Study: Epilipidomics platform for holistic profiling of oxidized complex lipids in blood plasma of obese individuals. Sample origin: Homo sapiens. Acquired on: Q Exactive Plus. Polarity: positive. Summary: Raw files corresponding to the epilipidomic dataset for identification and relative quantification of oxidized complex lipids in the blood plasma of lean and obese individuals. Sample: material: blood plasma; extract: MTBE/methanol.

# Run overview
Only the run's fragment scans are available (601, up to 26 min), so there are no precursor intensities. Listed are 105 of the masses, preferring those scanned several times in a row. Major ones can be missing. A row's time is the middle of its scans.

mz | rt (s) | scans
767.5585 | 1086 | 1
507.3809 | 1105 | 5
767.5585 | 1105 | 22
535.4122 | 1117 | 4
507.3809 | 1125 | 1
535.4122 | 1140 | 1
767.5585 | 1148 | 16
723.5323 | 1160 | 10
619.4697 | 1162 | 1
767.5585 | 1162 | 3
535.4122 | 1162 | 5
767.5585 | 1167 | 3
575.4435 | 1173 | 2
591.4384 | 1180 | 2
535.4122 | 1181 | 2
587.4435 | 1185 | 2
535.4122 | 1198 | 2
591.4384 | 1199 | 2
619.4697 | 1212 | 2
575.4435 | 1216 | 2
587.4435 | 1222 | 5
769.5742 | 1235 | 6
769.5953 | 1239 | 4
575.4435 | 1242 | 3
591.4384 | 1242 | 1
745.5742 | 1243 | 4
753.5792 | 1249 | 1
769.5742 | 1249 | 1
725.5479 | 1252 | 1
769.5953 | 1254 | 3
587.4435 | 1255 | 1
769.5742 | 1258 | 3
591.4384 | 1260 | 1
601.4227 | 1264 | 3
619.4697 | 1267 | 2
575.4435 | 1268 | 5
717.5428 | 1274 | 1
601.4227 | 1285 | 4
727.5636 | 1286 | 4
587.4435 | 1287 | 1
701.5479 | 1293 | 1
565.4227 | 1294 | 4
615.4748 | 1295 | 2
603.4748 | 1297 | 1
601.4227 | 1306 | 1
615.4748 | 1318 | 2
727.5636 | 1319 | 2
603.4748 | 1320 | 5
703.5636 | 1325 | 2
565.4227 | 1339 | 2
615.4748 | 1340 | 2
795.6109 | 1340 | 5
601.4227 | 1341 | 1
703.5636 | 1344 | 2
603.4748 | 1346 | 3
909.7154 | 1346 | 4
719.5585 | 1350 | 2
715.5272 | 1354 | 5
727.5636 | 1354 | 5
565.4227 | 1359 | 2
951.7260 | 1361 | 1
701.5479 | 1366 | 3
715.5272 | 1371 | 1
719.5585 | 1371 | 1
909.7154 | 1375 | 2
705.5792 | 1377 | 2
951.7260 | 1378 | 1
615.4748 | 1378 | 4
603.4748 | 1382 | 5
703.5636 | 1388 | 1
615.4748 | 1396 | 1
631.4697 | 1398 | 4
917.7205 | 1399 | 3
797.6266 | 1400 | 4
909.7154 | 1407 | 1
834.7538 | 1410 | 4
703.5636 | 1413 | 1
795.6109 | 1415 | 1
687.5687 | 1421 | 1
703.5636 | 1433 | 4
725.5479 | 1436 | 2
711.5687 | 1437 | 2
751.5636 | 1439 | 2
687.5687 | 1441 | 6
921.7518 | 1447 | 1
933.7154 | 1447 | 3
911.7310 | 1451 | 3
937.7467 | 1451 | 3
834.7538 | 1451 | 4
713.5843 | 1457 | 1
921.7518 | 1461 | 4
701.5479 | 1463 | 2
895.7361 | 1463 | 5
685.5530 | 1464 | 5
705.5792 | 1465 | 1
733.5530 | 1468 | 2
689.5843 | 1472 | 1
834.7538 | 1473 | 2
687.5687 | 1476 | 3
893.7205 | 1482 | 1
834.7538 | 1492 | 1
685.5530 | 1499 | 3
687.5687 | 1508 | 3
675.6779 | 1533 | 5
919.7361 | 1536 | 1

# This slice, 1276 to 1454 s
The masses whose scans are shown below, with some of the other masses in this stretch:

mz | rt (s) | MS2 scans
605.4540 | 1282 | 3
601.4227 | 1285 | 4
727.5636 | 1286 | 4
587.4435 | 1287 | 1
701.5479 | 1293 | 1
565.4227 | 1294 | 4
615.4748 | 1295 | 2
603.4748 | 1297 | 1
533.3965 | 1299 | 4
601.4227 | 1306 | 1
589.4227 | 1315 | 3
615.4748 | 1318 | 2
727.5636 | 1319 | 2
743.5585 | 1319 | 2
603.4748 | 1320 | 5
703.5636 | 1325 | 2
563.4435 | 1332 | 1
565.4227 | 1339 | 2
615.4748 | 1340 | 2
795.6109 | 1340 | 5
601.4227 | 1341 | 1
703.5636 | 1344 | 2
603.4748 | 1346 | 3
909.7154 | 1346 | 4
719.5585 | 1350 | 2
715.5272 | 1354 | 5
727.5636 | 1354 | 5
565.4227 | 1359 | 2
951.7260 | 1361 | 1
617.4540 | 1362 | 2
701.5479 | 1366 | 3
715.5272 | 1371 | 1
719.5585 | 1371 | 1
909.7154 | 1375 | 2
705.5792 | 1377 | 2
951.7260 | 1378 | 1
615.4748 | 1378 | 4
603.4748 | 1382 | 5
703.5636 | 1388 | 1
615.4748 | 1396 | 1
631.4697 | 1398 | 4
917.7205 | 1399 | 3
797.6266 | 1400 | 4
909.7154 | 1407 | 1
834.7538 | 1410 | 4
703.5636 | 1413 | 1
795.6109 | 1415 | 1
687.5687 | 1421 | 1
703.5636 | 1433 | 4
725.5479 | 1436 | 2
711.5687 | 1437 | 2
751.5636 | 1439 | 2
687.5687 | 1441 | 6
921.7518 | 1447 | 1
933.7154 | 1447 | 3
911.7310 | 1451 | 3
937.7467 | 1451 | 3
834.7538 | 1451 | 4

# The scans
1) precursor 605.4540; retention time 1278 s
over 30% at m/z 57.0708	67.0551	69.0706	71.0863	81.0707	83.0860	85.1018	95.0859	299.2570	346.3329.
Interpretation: Small ions: 95.0859 C7H11+, 85.1018 C6H13+, 83.0860 C6H11+, 81.0707 C6H9+, 71.0863 C5H11+.

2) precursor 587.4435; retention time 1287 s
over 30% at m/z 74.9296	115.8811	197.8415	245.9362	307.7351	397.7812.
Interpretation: Best ion formula, uncertain: C33H64O6P+. A better scan would help confirm this.

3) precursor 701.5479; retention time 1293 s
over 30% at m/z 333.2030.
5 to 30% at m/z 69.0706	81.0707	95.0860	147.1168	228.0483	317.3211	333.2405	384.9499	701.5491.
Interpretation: Peaks explained: 95.0860 C7H11+, 81.0707 C6H9+, 69.0706 C5H9+. Best ion formula, uncertain: C45H74NaO4+.

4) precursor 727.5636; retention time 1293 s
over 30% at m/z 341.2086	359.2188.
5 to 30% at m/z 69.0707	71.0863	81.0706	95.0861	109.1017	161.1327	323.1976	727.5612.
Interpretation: Best ion formula, uncertain: C47H76NaO4+.

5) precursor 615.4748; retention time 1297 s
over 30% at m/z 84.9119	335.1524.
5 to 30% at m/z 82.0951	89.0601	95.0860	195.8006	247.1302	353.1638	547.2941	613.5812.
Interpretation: Small ions: 95.0860 C7H11+, 89.0601 C4H9O2+.

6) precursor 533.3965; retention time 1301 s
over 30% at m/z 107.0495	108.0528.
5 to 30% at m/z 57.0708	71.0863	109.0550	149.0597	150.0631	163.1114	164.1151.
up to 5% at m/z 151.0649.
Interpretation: Small ions: 107.0495 C7H7O+, 71.0863 C5H11+.

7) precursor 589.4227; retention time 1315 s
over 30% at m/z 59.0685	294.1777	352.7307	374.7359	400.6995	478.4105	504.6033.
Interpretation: Best ion formula, uncertain: C32H62O7P+. A better scan would help confirm this.

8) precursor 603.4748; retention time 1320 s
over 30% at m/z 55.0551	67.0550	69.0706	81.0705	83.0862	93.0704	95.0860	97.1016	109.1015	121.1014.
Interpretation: Small ions: 97.1016 C7H13+, 95.0860 C7H11+, 83.0862 C6H11+, 81.0705 C6H9+, 69.0706 C5H9+.

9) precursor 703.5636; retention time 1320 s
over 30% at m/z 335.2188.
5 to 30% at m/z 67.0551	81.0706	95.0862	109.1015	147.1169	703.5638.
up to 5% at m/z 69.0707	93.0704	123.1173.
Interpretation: Best ion formula, uncertain: C45H76NaO4+.

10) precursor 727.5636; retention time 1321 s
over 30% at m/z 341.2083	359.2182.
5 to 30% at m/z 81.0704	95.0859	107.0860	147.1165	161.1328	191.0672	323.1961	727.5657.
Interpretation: Best ion formula, uncertain: C47H76NaO4+.

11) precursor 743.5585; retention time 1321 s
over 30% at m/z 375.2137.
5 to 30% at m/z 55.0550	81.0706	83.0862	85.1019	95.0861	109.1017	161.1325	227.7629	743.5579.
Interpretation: Small ions: 109.1017 C8H13+, 95.0861 C7H11+, 85.1019 C6H13+, 83.0862 C6H11+, 81.0706 C6H9+.

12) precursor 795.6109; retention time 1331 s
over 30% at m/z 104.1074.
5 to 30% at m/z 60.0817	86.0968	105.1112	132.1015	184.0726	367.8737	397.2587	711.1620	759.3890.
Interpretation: Small ions: 104.1074 C5H14NO+, 86.0968 C5H12N+.

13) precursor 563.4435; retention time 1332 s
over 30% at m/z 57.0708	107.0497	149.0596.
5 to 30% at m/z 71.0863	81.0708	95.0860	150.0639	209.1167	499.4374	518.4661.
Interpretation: Small ions: 107.0497 C7H7O+, 95.0860 C7H11+.

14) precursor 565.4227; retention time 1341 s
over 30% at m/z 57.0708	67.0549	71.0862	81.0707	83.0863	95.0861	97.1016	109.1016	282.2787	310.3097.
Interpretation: Small ions: 109.1016 C8H13+, 95.0861 C7H11+, 81.0707 C6H9+, 71.0862 C5H11+, 67.0549 C5H7+.

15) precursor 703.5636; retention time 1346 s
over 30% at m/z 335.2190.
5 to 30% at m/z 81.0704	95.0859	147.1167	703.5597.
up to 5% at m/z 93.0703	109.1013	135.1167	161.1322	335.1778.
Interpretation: Best ion formula, uncertain: C45H76NaO4+.

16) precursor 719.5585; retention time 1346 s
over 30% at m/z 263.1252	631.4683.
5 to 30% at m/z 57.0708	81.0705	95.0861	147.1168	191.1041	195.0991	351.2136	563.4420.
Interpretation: Best ion formula, uncertain: C45H76NaO5+.

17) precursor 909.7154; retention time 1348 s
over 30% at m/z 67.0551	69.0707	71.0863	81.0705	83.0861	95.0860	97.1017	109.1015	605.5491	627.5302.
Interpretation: Best ion formula, uncertain: C55H98NaO8+.

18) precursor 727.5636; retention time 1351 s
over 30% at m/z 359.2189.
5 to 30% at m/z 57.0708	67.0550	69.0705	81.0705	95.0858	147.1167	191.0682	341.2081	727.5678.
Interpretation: Best ion formula, uncertain: C47H76NaO4+.

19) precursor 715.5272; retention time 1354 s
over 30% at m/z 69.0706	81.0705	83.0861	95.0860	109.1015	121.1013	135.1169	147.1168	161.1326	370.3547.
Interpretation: Small ions: 121.1013 C9H13+, 109.1015 C8H13+, 95.0860 C7H11+, 83.0861 C6H11+, 81.0705 C6H9+.

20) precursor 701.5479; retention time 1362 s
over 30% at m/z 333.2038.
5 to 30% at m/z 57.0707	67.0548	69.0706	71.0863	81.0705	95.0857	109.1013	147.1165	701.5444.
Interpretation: Best ion formula, uncertain: C45H74NaO4+.

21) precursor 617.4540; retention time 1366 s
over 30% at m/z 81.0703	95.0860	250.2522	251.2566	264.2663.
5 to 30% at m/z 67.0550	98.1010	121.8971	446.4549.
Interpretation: Best ion formula, uncertain: C34H66O7P+. A better scan would help confirm this. Much of the strong signal is not assigned to this ion.

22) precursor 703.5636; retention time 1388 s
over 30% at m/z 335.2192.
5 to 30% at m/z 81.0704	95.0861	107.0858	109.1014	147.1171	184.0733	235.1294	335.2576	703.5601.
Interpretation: Best ion formula, uncertain: C45H76NaO4+.

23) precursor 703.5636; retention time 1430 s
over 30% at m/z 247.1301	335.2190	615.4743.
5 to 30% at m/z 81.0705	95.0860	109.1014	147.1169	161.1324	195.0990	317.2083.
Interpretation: Best ion formula, uncertain: C45H76NaO4+.

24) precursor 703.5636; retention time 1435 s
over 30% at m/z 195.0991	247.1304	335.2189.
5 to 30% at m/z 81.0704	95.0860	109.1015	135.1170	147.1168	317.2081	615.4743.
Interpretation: Fragment formulas: 195.0991 C9H16NaO3+, 147.1168 C11H15+, 95.0860 C7H11+, 81.0704 C6H9+. Best ion formula, uncertain: C45H76NaO4+. (p = 0.71)

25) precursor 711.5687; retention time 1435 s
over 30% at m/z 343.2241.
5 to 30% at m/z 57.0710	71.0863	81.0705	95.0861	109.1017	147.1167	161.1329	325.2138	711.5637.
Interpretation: Fragments: 161.1329 C12H17+, 147.1167 C11H15+, 109.1017 C8H13+, 95.0861 C7H11+. Best ion formula, uncertain: C47H76NaO3+.

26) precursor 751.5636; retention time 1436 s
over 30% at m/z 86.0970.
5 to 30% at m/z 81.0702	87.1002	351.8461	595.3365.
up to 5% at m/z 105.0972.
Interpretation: Small ions: 86.0970 C5H12N+, 81.0702 C6H9+.

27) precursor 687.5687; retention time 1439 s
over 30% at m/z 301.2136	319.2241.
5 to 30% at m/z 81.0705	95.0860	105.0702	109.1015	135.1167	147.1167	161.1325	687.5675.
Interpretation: Likely formula C45H76O3 ([M+Na]+, ion C45H76NaO3+).

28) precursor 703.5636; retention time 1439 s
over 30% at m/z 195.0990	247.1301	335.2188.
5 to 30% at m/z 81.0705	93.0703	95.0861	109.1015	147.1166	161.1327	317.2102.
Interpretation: Best ion formula, uncertain: C45H76NaO4+. (p = 0.71)

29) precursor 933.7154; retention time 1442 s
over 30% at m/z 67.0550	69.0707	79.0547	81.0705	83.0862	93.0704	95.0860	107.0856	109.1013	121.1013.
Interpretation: Best ion formula, uncertain: C57H98NaO8+. This spectrum alone may not be enough to confirm it. (p = 0.53)

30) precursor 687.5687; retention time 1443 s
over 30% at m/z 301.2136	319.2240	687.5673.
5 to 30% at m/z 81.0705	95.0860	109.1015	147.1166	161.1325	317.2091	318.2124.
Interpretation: Likely formula C45H76O3 ([M+Na]+, ion C45H76NaO3+).

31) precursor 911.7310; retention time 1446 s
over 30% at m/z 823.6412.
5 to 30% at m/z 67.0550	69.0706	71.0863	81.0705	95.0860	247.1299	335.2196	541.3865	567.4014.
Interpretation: Small ions: 95.0860 C7H11+, 81.0705 C6H9+, 71.0863 C5H11+, 69.0706 C5H9+.

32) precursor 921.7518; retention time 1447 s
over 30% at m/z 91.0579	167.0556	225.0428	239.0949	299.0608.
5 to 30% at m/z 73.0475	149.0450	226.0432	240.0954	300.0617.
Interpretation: Reads as siloxane background ion. (p = 0.95)

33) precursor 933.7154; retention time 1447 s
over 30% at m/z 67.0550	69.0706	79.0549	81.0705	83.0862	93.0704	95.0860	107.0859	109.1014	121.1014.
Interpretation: Small ions: 121.1014 C9H13+, 95.0860 C7H11+, 93.0704 C7H9+, 81.0705 C6H9+, 79.0549 C6H7+.

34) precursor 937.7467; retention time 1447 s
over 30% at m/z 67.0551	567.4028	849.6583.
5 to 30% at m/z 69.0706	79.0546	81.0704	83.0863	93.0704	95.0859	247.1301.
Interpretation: Best ion formula, uncertain: C57H102NaO8+. (p = 0.68)

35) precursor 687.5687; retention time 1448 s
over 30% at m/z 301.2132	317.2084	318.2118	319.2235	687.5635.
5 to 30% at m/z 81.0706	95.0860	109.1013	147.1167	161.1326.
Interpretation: Likely formula C45H76O3 ([M+Na]+, ion C45H76NaO3+).

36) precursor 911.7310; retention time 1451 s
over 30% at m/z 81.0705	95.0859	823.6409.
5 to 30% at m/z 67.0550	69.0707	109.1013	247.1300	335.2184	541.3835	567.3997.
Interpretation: Best ion formula, uncertain: C55H100NaO8+. A better scan would help confirm this. (p = 0.90)

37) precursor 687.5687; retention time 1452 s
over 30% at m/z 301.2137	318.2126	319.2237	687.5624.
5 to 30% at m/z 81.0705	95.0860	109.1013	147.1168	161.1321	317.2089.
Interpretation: Fragment formulas: 95.0860 C7H11+, 81.0705 C6H9+. Likely formula C45H76O3 ([M+Na]+, ion C45H76NaO3+).

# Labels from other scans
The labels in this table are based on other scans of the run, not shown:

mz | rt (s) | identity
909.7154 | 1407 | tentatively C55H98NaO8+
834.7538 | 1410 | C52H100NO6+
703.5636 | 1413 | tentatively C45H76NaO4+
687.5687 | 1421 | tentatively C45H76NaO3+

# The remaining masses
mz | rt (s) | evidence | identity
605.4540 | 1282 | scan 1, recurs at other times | no label (perhaps background, or a peak's tail)
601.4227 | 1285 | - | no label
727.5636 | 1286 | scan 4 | tentatively C47H76NaO4+
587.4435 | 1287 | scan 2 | tentatively C33H64O6P+
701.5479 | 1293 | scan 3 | tentatively C45H74NaO4+
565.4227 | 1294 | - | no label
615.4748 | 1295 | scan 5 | no label
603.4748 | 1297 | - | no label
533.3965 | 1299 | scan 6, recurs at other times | no label (perhaps background, or a peak's tail)
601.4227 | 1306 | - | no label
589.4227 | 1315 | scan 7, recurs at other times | tentatively C32H62O7P+ (perhaps background, or a peak's tail)
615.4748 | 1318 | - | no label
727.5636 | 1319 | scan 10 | tentatively C47H76NaO4+
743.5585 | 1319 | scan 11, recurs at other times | no label (perhaps background, or a peak's tail)
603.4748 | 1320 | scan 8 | no label
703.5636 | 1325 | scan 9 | tentatively C45H76NaO4+
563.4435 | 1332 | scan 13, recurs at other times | no label (perhaps background, or a peak's tail)
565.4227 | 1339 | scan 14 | no label
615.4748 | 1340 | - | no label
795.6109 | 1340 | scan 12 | no label
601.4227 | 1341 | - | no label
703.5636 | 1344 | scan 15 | tentatively C45H76NaO4+
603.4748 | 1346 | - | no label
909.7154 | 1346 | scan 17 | tentatively C55H98NaO8+
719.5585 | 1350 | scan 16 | tentatively C45H76NaO5+
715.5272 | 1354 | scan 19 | no label
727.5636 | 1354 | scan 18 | tentatively C47H76NaO4+
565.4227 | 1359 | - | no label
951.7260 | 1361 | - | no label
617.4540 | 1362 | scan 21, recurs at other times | tentatively C34H66O7P+ (the spectrum may be mixed) (perhaps background, or a peak's tail)
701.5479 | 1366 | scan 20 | tentatively C45H74NaO4+
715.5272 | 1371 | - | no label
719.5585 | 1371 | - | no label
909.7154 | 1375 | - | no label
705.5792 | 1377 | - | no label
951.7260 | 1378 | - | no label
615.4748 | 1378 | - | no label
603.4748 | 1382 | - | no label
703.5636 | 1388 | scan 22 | tentatively C45H76NaO4+
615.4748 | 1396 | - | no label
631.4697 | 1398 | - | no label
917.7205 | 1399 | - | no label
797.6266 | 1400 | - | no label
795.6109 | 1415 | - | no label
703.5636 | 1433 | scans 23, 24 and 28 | tentatively C45H76NaO4+
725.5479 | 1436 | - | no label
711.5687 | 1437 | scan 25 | tentatively C47H76NaO3+
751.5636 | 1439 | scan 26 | no label
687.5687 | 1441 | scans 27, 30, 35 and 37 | probably C45H76O3 [M+Na]+
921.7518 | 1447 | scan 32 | probably a siloxane background ion
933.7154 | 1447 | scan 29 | tentatively C57H98NaO8+
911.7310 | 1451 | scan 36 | tentatively C55H100NaO8+
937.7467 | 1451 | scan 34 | tentatively C57H102NaO8+
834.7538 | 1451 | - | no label